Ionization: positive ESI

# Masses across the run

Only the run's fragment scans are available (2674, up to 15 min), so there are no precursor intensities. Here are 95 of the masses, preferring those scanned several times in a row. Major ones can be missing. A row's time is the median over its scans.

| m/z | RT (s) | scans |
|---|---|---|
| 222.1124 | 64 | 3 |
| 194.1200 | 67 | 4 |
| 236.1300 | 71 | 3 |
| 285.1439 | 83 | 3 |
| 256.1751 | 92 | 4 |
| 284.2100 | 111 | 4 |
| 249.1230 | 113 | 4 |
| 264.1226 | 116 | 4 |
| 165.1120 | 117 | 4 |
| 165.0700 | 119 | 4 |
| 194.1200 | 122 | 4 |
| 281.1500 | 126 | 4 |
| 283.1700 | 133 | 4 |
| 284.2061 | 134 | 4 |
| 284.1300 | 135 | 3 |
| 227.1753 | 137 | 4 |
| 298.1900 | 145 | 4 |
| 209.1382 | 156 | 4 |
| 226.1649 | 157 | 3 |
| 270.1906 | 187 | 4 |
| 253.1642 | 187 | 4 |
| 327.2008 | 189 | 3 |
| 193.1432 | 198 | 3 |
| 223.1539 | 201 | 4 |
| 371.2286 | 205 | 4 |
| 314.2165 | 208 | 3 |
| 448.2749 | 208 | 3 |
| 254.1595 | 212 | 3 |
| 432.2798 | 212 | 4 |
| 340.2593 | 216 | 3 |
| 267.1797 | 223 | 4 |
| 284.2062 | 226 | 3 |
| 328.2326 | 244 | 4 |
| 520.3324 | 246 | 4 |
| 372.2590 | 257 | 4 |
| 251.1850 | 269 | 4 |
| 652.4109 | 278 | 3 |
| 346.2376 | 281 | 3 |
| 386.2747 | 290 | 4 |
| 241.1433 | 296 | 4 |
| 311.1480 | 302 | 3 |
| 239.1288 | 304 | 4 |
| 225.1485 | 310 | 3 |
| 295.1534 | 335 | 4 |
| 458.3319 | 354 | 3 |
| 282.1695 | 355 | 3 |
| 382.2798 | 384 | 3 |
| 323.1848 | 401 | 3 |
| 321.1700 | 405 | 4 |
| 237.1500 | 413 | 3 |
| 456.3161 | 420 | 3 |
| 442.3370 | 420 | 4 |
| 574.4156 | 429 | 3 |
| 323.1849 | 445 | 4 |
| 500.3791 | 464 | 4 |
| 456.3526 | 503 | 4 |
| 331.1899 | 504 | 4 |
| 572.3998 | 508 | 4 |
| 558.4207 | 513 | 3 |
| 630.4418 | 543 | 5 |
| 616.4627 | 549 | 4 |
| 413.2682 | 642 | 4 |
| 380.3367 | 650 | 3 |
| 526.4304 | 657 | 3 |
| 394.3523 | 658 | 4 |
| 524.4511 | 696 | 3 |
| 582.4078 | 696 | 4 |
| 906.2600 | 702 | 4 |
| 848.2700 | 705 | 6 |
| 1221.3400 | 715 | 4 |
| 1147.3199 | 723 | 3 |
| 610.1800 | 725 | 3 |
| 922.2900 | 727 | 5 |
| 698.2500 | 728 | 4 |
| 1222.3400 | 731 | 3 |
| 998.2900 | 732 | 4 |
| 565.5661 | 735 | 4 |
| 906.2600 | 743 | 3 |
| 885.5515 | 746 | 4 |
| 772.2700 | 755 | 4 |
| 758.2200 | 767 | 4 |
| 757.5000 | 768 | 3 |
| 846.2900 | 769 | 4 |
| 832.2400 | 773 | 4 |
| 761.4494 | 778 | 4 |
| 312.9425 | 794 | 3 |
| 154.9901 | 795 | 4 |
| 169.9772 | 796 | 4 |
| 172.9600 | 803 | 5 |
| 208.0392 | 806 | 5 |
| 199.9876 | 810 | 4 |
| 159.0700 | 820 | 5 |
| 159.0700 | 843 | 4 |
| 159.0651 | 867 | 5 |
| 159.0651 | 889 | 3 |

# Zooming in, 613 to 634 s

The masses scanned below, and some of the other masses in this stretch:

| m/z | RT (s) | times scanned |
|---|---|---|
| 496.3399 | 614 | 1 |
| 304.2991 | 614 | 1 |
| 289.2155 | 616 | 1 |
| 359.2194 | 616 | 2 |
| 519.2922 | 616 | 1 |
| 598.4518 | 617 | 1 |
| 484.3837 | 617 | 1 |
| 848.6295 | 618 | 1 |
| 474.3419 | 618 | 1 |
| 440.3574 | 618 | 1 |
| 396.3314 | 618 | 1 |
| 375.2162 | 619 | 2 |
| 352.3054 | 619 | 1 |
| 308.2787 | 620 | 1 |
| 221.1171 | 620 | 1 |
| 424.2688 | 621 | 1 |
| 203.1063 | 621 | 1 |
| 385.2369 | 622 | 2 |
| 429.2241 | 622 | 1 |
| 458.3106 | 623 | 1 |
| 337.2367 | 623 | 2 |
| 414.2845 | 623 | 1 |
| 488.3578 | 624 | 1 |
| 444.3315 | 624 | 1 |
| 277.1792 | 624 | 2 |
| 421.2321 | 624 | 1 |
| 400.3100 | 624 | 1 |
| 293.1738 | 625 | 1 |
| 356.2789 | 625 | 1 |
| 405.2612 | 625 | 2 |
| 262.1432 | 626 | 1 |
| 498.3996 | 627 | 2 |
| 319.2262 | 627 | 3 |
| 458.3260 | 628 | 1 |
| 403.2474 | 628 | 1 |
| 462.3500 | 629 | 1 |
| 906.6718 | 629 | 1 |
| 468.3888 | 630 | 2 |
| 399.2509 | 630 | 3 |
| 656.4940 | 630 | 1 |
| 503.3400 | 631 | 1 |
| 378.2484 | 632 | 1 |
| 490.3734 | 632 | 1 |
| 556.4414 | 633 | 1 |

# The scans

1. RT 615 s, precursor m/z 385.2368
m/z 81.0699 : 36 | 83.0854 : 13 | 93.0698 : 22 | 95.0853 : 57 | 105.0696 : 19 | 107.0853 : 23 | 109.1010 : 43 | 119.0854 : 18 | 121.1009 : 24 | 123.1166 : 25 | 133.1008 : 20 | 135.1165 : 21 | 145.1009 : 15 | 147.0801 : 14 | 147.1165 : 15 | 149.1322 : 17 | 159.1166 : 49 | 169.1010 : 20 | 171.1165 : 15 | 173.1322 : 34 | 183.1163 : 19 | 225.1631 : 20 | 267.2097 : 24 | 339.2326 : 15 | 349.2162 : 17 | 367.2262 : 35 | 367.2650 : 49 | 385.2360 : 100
Composition C24H33O4+; not identified further.
Fragment ions: 385.2360 = C24H33O4+ precursor; 367.2262 = C24H31O3+; 349.2162 = C24H29O2+; 267.2097 = C20H27+; 225.1631 = C17H21+; 183.1163 = C14H15+; 173.1322 = C13H17+; 171.1165 = C13H15+; 169.1010 = C13H13+; 149.1322 = C11H17+; 147.1165 = C11H15+; 147.0801 = C10H11O+; 135.1165 = C10H15+; 123.1166 = C9H15+; 119.0854 = C9H11+; 109.1010 = C8H13+; 107.0853 = C8H11+; 105.0696 = C8H9+; 95.0853 = C7H11+; 93.0698 = C7H9+; 83.0854 = C6H11+; 81.0699 = C6H9+

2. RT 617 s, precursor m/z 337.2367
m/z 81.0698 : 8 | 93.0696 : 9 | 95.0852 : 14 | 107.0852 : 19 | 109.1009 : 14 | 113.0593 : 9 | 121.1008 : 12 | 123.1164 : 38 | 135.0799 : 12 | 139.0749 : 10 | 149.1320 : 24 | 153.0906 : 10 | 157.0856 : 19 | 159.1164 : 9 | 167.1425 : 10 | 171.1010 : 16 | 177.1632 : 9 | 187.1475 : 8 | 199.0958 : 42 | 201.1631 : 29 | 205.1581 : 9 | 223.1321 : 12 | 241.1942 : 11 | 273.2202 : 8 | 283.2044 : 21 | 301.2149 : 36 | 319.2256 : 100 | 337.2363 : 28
Composition C20H33O4+; not identified further.
Fragment ions: 337.2363 = C20H33O4+ precursor; 319.2256 = C20H31O3+; 301.2149 = C20H29O2+; 283.2044 = C20H27O+; 273.2202 = C19H29O+; 241.1942 = C18H25+; 223.1321 = C13H19O3+; 205.1581 = C14H21O+; 201.1631 = C15H21+; 199.0958 = C10H15O4+; 187.1475 = C14H19+; 177.1632 = C13H21+; 171.1010 = C9H15O3+; 167.1425 = C11H19O+; 157.0856 = C8H13O3+; 153.0906 = C9H13O2+; 149.1320 = C11H17+; 139.0749 = C8H11O2+; 135.0799 = C9H11O+; 123.1164 = C9H15+; 113.0593 = C6H9O2+; 109.1009 = C8H13+; 107.0852 = C8H11+; 95.0852 = C7H11+; 93.0696 = C7H9+; 81.0698 = C6H9+

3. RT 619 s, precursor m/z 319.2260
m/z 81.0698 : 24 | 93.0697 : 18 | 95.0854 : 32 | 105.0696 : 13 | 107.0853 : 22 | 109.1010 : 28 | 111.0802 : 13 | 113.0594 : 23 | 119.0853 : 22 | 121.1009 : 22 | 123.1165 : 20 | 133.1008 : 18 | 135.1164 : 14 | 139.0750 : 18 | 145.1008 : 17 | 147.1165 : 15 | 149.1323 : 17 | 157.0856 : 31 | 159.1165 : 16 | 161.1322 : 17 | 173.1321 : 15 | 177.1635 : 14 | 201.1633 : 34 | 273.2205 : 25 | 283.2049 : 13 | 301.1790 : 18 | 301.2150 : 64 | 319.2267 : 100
Composition C20H31O3+; not identified further.
Fragment ions: 319.2267 = C20H31O3+ precursor; 301.2150 = C20H29O2+; 283.2049 = C20H27O+; 273.2205 = C19H29O+; 201.1633 = C15H21+; 177.1635 = C13H21+; 173.1321 = C13H17+; 161.1322 = C12H17+; 157.0856 = C8H13O3+; 149.1323 = C11H17+; 147.1165 = C11H15+; 139.0750 = C8H11O2+; 135.1164 = C10H15+; 123.1165 = C9H15+; 119.0853 = C9H11+; 113.0594 = C6H9O2+; 111.0802 = C7H11O+; 109.1010 = C8H13+; 107.0853 = C8H11+; 105.0696 = C8H9+; 95.0854 = C7H11+; 93.0697 = C7H9+; 81.0698 = C6H9+

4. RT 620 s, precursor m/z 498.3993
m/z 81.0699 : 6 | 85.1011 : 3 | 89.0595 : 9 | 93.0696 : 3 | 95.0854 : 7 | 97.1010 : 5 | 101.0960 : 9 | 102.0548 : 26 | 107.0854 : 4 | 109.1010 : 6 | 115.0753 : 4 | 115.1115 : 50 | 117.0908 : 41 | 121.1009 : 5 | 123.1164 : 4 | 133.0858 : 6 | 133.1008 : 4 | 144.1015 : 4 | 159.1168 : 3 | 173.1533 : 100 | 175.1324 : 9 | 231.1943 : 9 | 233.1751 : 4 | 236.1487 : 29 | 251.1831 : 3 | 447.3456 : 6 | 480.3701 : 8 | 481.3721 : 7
Composition C25H56NO8+; not identified further. Class: Organooxygen compounds.
Fragment ions: 481.3721 = C25H53O8+; 236.1487 = C10H22NO5+; 231.1943 = C13H27O3+; 175.1324 = C9H19O3+; 173.1533 = C10H21O2+; 117.0908 = C6H13O2+; 115.1115 = C7H15O+; 109.1010 = C8H13+; 107.0854 = C8H11+; 101.0960 = C6H13O+; 97.1010 = C7H13+; 95.0854 = C7H11+; 89.0595 = C4H9O2+; 81.0699 = C6H9+

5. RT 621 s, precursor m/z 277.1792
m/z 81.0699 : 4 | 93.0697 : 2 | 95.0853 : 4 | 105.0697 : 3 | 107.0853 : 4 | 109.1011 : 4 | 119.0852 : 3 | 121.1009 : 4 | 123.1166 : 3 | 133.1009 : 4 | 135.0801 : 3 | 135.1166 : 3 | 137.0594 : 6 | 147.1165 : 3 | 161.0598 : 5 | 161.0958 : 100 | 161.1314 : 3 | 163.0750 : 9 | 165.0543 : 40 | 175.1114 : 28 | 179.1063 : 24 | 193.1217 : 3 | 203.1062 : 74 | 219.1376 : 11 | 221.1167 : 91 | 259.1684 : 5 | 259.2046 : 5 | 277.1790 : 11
Composition C17H25O3+; not identified further.
Fragment ions: 277.1790 = C17H25O3+ precursor; 259.1684 = C17H23O2+; 221.1167 = C13H17O3+; 219.1376 = C14H19O2+; 203.1062 = C13H15O2+; 179.1063 = C11H15O2+; 175.1114 = C12H15O+; 165.0543 = C9H9O3+; 163.0750 = C10H11O2+; 161.0958 = C11H13O+; 161.0598 = C10H9O2+; 137.0594 = C8H9O2+; 95.0853 = C7H11+

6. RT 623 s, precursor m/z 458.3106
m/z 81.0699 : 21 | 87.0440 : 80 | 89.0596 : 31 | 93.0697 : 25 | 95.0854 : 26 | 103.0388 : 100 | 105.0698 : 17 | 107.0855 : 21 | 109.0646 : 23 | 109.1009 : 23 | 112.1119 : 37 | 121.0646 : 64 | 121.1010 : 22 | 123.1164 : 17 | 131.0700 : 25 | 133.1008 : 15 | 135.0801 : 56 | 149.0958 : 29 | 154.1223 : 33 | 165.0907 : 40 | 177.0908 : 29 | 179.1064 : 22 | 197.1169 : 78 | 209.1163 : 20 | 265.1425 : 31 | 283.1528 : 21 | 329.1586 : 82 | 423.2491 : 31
Composition C24H44NO7+; not identified further.
Fragment ions: 329.1586 = C16H25O7+; 283.1528 = C15H23O5+; 209.1163 = C12H17O3+; 197.1169 = C11H17O3+; 179.1064 = C11H15O2+; 177.0908 = C11H13O2+; 165.0907 = C10H13O2+; 154.1223 = C9H16NO+; 149.0958 = C10H13O+; 135.0801 = C9H11O+; 131.0700 = C6H11O3+; 123.1164 = C9H15+; 121.0646 = C8H9O+; 109.1009 = C8H13+; 109.0646 = C7H9O+; 107.0855 = C8H11+; 105.0698 = C8H9+; 103.0388 = C4H7O3+; 95.0854 = C7H11+; 93.0697 = C7H9+; 87.0440 = C4H7O2+; 81.0699 = C6H9+

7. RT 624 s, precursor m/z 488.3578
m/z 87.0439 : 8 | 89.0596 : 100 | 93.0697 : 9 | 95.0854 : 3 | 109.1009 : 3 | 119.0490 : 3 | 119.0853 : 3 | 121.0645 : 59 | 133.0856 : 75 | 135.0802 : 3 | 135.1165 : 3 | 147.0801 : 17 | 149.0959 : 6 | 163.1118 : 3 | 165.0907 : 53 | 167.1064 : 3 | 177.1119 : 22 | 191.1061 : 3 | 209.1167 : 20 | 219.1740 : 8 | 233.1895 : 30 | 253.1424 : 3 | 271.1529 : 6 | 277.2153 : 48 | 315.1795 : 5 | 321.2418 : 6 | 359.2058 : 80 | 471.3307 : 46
Likely CC(C)(C)CC(C)(C)c1ccc(OCCOCCOCCOCCOCCOCCO)cc1 (C26H46O7, [M+NH4]+).
Fragment ions: 471.3307 = C26H47O7+; 359.2058 = C18H31O7+ (piece *c1ccc(OCCOCCOCCOCCOCCOCCO)cc1); 315.1795 = C16H27O6+; 271.1529 = C14H23O5+; 233.1895 = C16H25O+ (piece *CCOc1ccc(C(C)(C)CC(C)(C)C)cc1); 219.1740 = C15H23O+ (piece *COc1ccc(C(C)(C)CC(C)(C)C)cc1); 209.1167 = C12H17O3+; 165.0907 = C10H13O2+; 149.0959 = C10H13O+; 147.0801 = C10H11O+; 121.0645 = C8H9O+; 93.0697 = C7H9+; 87.0439 = C4H7O2+
Structure candidates for C26H46O7 [M+NH4]+, most likely first: CC(C)(C)CC(C)(C)c1ccc(OCCOCCOCCOCCOCCOCCO)cc1 77%; something else 23%

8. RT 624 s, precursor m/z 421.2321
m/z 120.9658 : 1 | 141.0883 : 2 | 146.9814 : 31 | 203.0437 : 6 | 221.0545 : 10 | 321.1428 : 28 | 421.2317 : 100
Likely formula C18H39O7P ([M+Na]+, ion C18H39NaO7P+).
Fragment ions: 421.2317 = C18H39NaO7P+ precursor; 321.1428 = C12H27NaO6P+; 221.0545 = C6H15NaO5P+; 203.0437 = C6H13NaO4P+; 146.9814 = C2H5NaO4P+; 141.0883 = C6H14NaO2+
Structure candidates for C18H39O7P [M+Na]+, most likely first: Tri(butoxyethyl)phosphate, CCCCOCCOP(=O)(OCCOCCCC)OCCOCCCC 17%; something else 83%

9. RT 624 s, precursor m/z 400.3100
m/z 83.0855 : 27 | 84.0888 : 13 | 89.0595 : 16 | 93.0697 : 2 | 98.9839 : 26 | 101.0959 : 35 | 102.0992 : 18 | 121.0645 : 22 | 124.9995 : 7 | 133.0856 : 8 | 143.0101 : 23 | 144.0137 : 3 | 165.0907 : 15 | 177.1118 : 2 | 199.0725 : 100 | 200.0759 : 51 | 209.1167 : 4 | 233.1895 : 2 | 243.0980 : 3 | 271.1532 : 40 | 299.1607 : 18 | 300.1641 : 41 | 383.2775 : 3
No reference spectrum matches. Formula: undetermined. Low-mass fragments fit 165.0907 C10H13O2+, 121.0645 C8H9O+, 101.0959 C6H13O+, 89.0595 C4H9O2+, 83.0855 C6H11+. Commonly read as 89.0595 (polyethylene glycol unit), though other structures fit.

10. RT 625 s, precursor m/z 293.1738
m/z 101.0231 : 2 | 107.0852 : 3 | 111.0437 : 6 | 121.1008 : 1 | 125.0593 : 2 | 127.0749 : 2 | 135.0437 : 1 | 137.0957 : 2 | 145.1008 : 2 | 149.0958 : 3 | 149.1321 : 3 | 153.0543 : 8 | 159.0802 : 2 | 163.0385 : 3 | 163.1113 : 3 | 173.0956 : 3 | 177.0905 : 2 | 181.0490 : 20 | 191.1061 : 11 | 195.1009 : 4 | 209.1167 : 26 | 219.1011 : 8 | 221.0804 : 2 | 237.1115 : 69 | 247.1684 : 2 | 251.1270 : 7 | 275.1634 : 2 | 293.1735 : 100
Composition C17H25O4+; not identified further.
Fragment ions: 293.1735 = C17H25O4+ precursor; 251.1270 = C14H19O4+; 237.1115 = C13H17O4+; 219.1011 = C13H15O3+; 209.1167 = C12H17O3+; 195.1009 = C11H15O3+; 191.1061 = C12H15O2+; 181.0490 = C9H9O4+; 173.0956 = C12H13O+; 163.1113 = C11H15O+; 153.0543 = C8H9O3+; 149.1321 = C11H17+; 149.0958 = C10H13O+; 111.0437 = C6H7O2+; 107.0852 = C8H11+

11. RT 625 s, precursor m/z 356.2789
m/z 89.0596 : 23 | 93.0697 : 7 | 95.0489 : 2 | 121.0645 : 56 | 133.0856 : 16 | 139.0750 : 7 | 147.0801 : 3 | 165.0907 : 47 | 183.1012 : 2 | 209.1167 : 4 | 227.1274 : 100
Composition C20H38NO4+; not identified further.
Fragment ions: 227.1274 = C12H19O4+; 165.0907 = C10H13O2+; 139.0750 = C8H11O2+; 121.0645 = C8H9O+; 93.0697 = C7H9+

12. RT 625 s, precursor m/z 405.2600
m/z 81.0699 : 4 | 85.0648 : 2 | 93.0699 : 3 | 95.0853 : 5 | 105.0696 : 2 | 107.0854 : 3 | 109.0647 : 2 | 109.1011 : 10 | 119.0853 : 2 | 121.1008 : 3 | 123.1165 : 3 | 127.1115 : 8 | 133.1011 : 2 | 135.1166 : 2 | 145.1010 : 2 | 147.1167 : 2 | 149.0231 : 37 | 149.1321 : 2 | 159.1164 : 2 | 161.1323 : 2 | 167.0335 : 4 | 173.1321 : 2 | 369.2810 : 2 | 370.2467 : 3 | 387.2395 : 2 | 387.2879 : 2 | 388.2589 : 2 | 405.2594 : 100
Likely formula C22H38O5 ([M+Na]+, ion C22H38NaO5+). This scan alone may not settle the call.
Fragment ions: 405.2594 = C22H38NaO5+ precursor; 173.1321 = C13H17+; 167.0335 = C8H7O4+; 161.1323 = C12H17+; 149.1321 = C11H17+; 149.0231 = C8H5O3+; 147.1167 = C11H15+; 135.1166 = C10H15+; 127.1115 = C8H15O+; 123.1165 = C9H15+; 119.0853 = C9H11+; 109.1011 = C8H13+; 109.0647 = C7H9O+; 107.0854 = C8H11+; 105.0696 = C8H9+; 95.0853 = C7H11+; 93.0699 = C7H9+; 85.0648 = C5H9O+; 81.0699 = C6H9+

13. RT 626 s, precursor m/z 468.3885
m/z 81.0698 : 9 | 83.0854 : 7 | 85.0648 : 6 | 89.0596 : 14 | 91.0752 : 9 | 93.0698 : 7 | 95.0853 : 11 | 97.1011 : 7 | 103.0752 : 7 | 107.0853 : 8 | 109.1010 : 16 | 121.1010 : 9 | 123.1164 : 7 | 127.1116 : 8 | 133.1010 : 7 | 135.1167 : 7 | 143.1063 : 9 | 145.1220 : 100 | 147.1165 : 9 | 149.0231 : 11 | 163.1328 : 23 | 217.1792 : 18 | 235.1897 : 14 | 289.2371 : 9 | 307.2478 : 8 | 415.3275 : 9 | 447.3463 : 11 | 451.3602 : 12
Likely formula C24H50O7 ([M+NH4]+, ion C24H54NO7+).
Fragment ions: 307.2478 = C16H35O5+; 235.1897 = C12H27O4+; 217.1792 = C12H25O3+; 163.1328 = C8H19O3+; 147.1165 = C11H15+; 145.1220 = C8H17O2+; 143.1063 = C8H15O2+; 135.1167 = C10H15+; 127.1116 = C8H15O+; 123.1164 = C9H15+; 109.1010 = C8H13+; 107.0853 = C8H11+; 103.0752 = C5H11O2+; 97.1011 = C7H13+; 95.0853 = C7H11+; 93.0698 = C7H9+; 91.0752 = C4H11O2+; 85.0648 = C5H9O+; 83.0854 = C6H11+; 81.0698 = C6H9+
Structure candidates for C24H50O7 [M+NH4]+, most likely first: OCCCCOCCCCOCCCCOCCCCOCCCCOCCCCO 28%; something else 72%

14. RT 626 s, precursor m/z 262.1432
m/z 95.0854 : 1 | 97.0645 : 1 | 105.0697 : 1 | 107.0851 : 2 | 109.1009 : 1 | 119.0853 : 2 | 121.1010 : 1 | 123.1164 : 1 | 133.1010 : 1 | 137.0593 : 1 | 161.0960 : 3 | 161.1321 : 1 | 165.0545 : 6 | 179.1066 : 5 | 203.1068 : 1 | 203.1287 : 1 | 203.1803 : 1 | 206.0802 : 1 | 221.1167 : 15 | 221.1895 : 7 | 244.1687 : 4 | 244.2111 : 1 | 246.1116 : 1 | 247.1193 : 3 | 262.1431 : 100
Composition C15H20NO3+; not identified further.
Fragment ions: 262.1431 = C15H20NO3+ precursor; 247.1193 = C14H17NO3+•; 221.1167 = C13H17O3+; 206.0802 = C11H12NO3+; 203.1068 = C13H15O2+; 179.1066 = C11H15O2+; 165.0545 = C9H9O3+; 161.1321 = C12H17+; 161.0960 = C11H13O+; 137.0593 = C8H9O2+; 123.1164 = C9H15+; 119.0853 = C9H11+; 109.1009 = C8H13+; 107.0851 = C8H11+; 105.0697 = C8H9+; 95.0854 = C7H11+

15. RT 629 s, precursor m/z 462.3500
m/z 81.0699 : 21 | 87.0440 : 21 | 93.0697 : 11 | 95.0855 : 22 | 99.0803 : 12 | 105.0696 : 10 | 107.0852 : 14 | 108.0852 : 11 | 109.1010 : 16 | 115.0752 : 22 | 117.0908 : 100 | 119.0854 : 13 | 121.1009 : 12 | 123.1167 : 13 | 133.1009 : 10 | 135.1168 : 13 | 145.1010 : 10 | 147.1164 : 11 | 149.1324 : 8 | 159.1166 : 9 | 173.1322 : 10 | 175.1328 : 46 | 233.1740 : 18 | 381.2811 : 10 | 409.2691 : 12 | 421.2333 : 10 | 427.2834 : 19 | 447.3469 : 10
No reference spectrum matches. Formula: undetermined. Low-mass fragments fit 173.1322 C13H17+, 149.1324 C11H17+, 147.1164 C11H15+, 135.1168 C10H15+, 123.1167 C9H15+, 119.0854 C9H11+, 117.0908 C6H13O2+, 115.0752 C6H11O2+, 109.1010 C8H13+, 107.0852 C8H11+, 105.0696 C8H9+, 99.0803 C6H11O+, 95.0855 C7H11+, 93.0697 C7H9+, 87.0440 C4H7O2+, 81.0699 C6H9+.

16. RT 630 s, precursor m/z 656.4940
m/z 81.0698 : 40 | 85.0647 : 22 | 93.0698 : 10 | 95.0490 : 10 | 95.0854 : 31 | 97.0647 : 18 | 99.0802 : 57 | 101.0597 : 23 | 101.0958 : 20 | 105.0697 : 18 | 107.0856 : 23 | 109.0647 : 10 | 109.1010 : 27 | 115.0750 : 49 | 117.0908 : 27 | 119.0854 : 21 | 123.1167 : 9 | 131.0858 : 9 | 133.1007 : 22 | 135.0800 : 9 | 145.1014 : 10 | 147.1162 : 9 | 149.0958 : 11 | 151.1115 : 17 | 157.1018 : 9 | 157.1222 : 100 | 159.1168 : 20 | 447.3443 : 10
Likely formula C33H66O11 ([M+NH4]+, ion C33H70NO11+).
Fragment ions: 157.1222 = C9H17O2+; 157.1018 = C12H13+; 151.1115 = C10H15O+; 149.0958 = C10H13O+; 147.1162 = C11H15+; 135.0800 = C9H11O+; 131.0858 = C10H11+; 123.1167 = C9H15+; 119.0854 = C9H11+; 117.0908 = C6H13O2+; 115.0750 = C6H11O2+; 109.1010 = C8H13+; 109.0647 = C7H9O+; 107.0856 = C8H11+; 105.0697 = C8H9+; 101.0958 = C6H13O+; 101.0597 = C5H9O2+; 99.0802 = C6H11O+; 97.0647 = C6H9O+; 95.0854 = C7H11+; 95.0490 = C6H7O+; 93.0698 = C7H9+; 85.0647 = C5H9O+; 81.0698 = C6H9+
Structure candidates for C33H66O11 [M+NH4]+, most likely first: C=CCOCC(C)OCC(C)OCC(C)OCC(C)OCC(C)OCC(C)OCC(C)OCC(C)OCC(C)OCC(C)O (in silico) 7%; C=CCOC(C)COC(C)COC(C)COC(C)COC(C)COC(C)COC(C)COC(C)COC(C)COC(C)CO (in silico) 4%; something else 89%

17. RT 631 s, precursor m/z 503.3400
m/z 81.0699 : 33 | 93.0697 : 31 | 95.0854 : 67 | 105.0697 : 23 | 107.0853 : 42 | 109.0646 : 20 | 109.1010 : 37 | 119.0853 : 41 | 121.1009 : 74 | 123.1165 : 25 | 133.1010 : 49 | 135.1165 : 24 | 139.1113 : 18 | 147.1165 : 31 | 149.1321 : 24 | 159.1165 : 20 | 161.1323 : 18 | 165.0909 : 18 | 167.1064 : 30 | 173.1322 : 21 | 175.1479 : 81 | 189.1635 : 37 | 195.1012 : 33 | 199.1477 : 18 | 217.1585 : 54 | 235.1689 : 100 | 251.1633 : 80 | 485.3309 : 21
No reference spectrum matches. Candidate ion formulas, none certain: C27H51O6S+, score 0.44. Low-mass fragments fit 173.1322 C13H17+, 167.1064 C10H15O2+, 165.0909 C10H13O2+, 161.1323 C12H17+, 149.1321 C11H17+, 147.1165 C11H15+, 139.1113 C9H15O+, 135.1165 C10H15+, 123.1165 C9H15+, 119.0853 C9H11+, 109.1010 C8H13+, 109.0646 C7H9O+, 107.0853 C8H11+, 105.0697 C8H9+, 95.0854 C7H11+, 93.0697 C7H9+, 81.0699 C6H9+.

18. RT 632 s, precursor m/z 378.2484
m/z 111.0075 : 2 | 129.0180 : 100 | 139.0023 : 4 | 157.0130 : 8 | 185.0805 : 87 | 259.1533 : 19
[M+NH4]+ of Tributyl citrate (C18H32O7); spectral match. CCCCOC(=O)CC(O)(CC(=O)OCCCC)C(=O)OCCCC.
Fragment ions: 259.1533 = C13H23O5+; 185.0805 = C9H13O4+; 157.0130 = C6H5O5+; 129.0180 = C5H5O4+; 111.0075 = C5H3O3+

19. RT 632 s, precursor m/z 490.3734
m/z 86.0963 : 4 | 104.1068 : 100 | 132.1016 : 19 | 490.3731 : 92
Composition C26H52NO7+; not identified further.
Fragment ions: 490.3731 = C26H52NO7+ precursor; 132.1016 = C6H14NO2+; 104.1068 = C5H14NO+

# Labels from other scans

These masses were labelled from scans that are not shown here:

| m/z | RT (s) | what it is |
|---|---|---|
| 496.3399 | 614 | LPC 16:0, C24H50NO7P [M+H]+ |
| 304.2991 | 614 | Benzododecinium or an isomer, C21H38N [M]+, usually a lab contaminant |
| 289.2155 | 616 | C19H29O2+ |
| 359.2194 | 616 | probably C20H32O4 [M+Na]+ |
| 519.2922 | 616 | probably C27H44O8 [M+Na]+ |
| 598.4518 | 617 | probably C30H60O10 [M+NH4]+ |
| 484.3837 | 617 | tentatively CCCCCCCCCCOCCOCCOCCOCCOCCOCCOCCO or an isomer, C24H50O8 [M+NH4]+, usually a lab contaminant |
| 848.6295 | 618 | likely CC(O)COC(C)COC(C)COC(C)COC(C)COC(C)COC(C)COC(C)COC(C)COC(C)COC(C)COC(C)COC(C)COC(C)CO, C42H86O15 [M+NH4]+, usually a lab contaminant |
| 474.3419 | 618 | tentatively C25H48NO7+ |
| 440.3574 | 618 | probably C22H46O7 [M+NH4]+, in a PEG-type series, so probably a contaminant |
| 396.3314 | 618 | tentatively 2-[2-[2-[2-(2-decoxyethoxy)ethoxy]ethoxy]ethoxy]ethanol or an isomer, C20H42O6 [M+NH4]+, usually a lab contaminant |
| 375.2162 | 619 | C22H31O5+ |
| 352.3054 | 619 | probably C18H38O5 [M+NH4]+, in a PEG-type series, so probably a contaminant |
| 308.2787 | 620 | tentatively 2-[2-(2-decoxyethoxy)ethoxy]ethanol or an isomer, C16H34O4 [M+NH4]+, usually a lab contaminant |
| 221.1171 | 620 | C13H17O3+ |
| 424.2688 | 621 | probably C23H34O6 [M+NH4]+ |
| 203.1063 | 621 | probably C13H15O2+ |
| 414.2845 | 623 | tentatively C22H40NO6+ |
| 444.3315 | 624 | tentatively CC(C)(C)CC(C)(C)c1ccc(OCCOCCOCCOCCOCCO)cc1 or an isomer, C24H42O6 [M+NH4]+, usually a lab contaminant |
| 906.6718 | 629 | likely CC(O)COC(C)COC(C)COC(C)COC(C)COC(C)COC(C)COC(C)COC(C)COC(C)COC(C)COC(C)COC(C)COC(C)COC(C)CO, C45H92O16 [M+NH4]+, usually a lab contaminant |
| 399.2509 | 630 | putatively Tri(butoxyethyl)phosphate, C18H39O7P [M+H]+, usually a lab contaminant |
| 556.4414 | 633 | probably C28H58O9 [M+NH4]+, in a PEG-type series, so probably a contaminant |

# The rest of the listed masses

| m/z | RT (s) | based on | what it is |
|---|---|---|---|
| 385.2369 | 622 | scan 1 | C24H33O4+ |
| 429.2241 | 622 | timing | probably [M+Na]+ of the molecule that gives 424.2688 (C23H34O6) |
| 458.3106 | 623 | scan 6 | C24H44NO7+ |
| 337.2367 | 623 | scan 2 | C20H33O4+ |
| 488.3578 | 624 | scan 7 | likely CC(C)(C)CC(C)(C)c1ccc(OCCOCCOCCOCCOCCOCCO)cc1, C26H46O7 [M+NH4]+, usually a lab contaminant |
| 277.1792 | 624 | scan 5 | C17H25O3+ |
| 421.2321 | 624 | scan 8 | probably C18H39O7P [M+Na]+ |
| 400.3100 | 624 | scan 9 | not assigned |
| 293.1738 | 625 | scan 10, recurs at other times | C17H25O4+ (perhaps background, or a peak's tail) |
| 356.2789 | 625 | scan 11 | C20H38NO4+ |
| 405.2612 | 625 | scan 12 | probably C22H38O5 [M+Na]+ |
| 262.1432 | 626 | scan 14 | C15H20NO3+ |
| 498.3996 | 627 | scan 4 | C25H56NO8+, in a PEG-type series, so probably a contaminant |
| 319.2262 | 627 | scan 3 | C20H31O3+ |
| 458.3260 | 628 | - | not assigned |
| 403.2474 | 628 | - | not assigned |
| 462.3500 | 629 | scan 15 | not assigned |
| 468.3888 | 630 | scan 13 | probably C24H50O7 [M+NH4]+, in a PEG-type series, so probably a contaminant |
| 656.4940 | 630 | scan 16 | probably C33H66O11 [M+NH4]+ |
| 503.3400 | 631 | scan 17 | not assigned |
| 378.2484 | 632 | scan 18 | putatively Tributyl citrate, C18H32O7 [M+NH4]+, usually a lab contaminant |
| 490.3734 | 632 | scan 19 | C26H52NO7+ |

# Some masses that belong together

- At 621 s, 2 masses probably come from one molecule, C23H34O6: 424.2688 [M+NH4]+ and 429.2241 [M+Na]+.